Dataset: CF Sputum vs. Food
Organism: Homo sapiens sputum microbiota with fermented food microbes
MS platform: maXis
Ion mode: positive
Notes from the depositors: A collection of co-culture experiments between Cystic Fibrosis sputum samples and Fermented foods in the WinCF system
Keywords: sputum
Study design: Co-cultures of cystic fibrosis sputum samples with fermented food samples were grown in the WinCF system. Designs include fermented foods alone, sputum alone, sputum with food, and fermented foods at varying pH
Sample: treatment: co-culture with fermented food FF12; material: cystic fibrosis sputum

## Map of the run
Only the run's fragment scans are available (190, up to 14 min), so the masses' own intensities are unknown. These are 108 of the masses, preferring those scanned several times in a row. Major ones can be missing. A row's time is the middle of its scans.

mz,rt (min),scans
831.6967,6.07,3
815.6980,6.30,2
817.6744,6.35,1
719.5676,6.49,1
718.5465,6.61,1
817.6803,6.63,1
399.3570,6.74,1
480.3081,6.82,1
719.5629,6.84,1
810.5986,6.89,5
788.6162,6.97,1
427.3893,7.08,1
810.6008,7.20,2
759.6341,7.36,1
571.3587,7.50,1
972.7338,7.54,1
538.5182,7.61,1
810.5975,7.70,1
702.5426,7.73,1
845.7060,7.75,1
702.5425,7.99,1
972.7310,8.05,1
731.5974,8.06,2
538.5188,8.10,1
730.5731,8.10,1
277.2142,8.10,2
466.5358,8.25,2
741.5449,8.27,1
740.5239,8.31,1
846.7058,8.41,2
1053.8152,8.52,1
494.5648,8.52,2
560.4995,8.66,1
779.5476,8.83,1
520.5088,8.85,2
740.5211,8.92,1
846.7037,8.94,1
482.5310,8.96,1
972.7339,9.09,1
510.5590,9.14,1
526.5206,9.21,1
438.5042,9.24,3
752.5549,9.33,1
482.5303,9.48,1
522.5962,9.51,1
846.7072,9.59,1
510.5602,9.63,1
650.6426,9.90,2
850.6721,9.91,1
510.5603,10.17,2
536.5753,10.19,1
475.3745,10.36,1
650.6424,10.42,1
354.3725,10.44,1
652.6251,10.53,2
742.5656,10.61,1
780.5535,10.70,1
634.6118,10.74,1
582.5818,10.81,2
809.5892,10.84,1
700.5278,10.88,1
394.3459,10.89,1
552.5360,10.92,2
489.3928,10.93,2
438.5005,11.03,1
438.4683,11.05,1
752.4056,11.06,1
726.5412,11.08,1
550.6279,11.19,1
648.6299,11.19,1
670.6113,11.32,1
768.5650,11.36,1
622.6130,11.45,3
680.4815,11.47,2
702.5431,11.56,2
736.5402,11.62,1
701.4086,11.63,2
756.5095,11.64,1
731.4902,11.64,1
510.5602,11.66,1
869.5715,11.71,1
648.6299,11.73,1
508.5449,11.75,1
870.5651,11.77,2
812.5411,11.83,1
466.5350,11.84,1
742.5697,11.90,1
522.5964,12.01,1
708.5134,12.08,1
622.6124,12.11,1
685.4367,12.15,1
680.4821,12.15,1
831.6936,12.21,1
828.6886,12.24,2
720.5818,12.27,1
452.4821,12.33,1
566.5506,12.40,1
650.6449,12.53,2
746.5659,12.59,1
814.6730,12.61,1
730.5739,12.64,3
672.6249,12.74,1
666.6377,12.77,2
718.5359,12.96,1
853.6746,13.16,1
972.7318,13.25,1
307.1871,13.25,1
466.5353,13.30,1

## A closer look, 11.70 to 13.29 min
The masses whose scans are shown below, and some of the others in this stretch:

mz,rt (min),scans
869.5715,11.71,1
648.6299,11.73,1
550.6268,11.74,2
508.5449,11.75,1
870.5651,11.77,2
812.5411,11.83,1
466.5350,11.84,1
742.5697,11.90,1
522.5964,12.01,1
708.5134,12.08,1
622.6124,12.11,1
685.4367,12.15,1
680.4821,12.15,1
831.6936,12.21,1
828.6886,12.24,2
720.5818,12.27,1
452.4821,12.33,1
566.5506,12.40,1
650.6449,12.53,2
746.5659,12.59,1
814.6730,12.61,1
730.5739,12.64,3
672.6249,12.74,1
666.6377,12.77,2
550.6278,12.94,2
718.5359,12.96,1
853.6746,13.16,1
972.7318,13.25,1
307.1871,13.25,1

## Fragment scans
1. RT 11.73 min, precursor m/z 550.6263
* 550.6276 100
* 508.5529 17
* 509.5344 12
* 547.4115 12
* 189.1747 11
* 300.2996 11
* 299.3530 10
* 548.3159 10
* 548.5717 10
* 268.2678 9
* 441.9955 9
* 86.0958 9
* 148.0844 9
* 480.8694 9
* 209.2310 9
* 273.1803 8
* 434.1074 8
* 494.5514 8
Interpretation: Ion formula probably C38H80N+. This scan alone may not settle the call.

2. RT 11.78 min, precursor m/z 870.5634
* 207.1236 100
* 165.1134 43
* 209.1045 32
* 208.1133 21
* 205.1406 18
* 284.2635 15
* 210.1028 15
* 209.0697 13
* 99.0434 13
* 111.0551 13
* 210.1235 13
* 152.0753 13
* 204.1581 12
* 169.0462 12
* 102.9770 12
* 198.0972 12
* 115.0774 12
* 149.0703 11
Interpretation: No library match. No formula scored well. By mass alone: 111.0551 C5H7N2O+.

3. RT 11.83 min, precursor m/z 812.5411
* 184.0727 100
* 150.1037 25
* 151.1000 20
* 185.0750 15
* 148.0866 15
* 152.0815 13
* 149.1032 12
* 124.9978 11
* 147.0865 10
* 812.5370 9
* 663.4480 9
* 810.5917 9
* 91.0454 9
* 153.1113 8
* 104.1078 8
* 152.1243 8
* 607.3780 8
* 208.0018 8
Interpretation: Tentatively the lipid PC 36:5;O2 (C44H78NO10P, [M+H]+). (p = 0.57).
Assigned peaks: 104.1078 C5H14NO+; 151.1000 C9H13NO+•; 208.0018 C5H7NO6P+; 607.3780 C34H56O7P+; 812.5370 C44H79NO10P+ precursor

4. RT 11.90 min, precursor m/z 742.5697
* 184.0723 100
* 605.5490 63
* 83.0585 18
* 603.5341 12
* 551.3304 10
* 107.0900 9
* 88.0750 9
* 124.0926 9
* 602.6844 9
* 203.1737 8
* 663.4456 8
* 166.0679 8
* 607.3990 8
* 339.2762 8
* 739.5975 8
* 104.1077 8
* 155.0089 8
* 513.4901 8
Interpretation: Ion formula probably C40H82NNaO7P+. (p = 0.88). Likely class: Glycerophospholipids. This ion alone may not settle the call.
Assigned peaks: 88.0750 C4H10NO+; 104.1077 C5H14NO+; 513.4901 C32H65O4+

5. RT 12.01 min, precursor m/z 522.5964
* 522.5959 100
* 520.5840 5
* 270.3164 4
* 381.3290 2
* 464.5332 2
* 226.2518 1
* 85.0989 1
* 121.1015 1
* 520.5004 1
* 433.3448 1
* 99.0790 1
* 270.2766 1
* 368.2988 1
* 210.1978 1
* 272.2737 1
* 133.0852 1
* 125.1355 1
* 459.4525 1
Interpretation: Ion formula probably C36H76N+.

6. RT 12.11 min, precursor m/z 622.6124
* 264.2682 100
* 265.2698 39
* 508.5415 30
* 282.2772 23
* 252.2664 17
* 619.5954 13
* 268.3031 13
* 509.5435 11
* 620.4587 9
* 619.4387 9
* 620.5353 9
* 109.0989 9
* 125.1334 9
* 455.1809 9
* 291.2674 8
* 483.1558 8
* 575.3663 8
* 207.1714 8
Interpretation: Likely formula C40H79NO3 ([M+H]+, ion C40H80NO3+).

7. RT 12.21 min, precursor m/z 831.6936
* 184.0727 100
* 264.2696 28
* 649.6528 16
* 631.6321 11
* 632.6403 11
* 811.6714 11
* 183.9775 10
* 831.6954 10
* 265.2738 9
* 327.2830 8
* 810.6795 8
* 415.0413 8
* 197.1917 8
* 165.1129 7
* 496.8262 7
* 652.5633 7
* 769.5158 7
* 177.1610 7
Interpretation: Tentatively the lipid SM 42:0;O4 (C47H97N2O8P, [M+H-H2O]+). (p = 0.57).
Assigned peaks: 165.1129 C7H17O4+; 264.2696 C18H34N+; 652.5633 C36H79NO6P+; 831.6954 C47H96N2O7P+ precursor

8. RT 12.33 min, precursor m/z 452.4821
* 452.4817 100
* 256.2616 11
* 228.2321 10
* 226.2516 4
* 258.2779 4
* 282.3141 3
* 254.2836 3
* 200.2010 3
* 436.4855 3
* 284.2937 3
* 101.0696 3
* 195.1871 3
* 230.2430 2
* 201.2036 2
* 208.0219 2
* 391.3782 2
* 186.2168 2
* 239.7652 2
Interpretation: Ion formula probably C30H62NO+. This scan alone may not settle the call.

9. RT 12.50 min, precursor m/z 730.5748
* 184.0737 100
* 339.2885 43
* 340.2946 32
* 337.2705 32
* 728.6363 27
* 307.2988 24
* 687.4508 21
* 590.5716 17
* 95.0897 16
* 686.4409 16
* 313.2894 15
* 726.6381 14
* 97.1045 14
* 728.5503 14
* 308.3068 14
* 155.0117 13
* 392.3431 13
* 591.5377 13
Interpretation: Ion formula probably C41H81NO7P+.

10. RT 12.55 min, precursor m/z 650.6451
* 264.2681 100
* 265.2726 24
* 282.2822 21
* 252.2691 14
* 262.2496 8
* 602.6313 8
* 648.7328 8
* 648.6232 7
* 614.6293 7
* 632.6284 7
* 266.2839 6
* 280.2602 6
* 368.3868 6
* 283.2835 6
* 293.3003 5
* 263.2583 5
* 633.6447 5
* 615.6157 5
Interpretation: Likely formula C42H83NO3 ([M+H]+, ion C42H84NO3+). (p = 0.83).
Assigned peaks: 252.2691 C17H34N+; 264.2681 C18H34N+; 266.2839 C18H36N+

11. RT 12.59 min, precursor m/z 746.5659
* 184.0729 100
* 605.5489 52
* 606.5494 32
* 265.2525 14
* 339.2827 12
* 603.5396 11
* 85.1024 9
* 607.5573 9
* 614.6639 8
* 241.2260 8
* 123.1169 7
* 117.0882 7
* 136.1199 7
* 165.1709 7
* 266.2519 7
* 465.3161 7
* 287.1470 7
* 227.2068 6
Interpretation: Ion formula probably C41H81NO8P+. (p = 0.81).
Assigned peaks: 123.1169 C9H15+; 265.2525 C18H33O+; 605.5489 C39H73O4+; 606.5494 C38H72NO4+

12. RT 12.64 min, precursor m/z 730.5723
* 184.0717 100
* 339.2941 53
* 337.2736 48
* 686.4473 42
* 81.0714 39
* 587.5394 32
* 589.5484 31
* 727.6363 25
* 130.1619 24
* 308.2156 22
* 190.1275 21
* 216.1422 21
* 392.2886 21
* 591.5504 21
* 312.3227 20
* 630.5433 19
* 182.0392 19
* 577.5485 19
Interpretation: Ion formula probably C41H81NO7P+.

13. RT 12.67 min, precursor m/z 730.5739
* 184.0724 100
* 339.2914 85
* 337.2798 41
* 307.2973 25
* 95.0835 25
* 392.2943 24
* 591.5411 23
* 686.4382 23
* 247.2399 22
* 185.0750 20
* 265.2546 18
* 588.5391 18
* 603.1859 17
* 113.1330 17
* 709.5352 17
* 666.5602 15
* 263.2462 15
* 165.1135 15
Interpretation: The ion is C41H81NO7P+.

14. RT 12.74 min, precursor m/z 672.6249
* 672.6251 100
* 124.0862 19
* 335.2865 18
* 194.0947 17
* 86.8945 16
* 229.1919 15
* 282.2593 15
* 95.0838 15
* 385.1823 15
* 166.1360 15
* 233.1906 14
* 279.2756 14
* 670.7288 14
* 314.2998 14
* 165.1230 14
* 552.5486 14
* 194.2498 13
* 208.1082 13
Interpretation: The ion is C42H83NNaO3+. This ion alone may not settle the call.

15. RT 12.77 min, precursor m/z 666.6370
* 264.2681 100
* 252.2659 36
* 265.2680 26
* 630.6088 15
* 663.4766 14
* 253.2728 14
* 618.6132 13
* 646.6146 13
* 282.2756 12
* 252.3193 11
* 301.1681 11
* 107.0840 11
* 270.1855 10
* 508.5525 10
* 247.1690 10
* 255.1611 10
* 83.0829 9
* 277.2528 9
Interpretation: Likely formula C42H83NO4 ([M+H]+, ion C42H84NO4+).

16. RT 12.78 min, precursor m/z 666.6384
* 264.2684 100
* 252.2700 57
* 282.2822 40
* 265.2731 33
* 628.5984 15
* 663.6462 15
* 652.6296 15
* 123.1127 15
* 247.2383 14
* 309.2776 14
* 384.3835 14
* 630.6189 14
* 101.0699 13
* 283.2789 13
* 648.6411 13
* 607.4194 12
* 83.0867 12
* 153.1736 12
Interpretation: Likely the lipid Cer 42:1;O3 (C42H83NO4, [M+H]+).

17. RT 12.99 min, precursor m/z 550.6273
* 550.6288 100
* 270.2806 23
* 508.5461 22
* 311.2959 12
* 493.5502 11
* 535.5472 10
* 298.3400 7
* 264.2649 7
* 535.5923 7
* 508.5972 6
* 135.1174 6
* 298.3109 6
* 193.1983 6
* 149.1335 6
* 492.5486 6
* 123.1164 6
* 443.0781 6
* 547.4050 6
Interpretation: Ion formula probably C38H80N+. This scan alone may not settle the call.

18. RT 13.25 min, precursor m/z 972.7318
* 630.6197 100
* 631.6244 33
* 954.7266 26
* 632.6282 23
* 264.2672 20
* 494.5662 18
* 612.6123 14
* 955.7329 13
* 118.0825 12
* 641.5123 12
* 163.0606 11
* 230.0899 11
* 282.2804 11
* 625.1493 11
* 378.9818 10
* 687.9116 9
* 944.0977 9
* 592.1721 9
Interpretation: Likely the lipid Hex2Cer 42:2;O2 (C54H101NO13, [M+H]+). (p = 0.74).
Assigned peaks: 163.0606 C6H11O5+; 282.2804 C18H36NO+; 494.5662 C34H72N+; 630.6197 C42H80NO2+; 954.7266 C54H100NO12+

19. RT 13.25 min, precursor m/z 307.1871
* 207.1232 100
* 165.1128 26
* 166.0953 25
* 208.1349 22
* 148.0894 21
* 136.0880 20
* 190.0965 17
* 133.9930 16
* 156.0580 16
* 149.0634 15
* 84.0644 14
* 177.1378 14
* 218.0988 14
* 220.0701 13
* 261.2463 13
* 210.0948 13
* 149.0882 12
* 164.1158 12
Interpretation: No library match. No formula scored well.

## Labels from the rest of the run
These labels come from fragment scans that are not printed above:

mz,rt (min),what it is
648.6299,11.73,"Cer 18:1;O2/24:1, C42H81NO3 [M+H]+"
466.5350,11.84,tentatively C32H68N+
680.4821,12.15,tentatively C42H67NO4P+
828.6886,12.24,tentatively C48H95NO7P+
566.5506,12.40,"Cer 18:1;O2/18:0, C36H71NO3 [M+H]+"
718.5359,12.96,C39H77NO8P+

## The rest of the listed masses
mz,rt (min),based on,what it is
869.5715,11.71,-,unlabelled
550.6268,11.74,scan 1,tentatively C38H80N+
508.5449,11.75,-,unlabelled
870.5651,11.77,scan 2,unlabelled
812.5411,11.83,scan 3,"tentatively PC 36:5;O2, C44H78NO10P [M+H]+"
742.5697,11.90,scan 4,tentatively C40H82NNaO7P+
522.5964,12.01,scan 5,tentatively C36H76N+
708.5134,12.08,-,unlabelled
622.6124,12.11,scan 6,probably C40H79NO3 [M+H]+
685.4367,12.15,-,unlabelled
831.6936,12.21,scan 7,"tentatively SM 42:0;O4, C47H97N2O8P [M+H-H2O]+"
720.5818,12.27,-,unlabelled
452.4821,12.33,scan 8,tentatively C30H62NO+
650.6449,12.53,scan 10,probably C42H83NO3 [M+H]+
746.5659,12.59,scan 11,tentatively C41H81NO8P+
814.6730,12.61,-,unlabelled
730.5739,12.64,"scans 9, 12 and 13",tentatively C41H81NO7P+
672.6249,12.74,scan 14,probably C42H83NNaO3+
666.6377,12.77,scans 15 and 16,"likely Cer 42:1;O3, C42H83NO4 [M+H]+"
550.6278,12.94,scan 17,tentatively C38H80N+
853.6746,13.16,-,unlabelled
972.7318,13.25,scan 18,"likely Hex2Cer 42:2;O2, C54H101NO13 [M+H]+"
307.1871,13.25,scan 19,unlabelled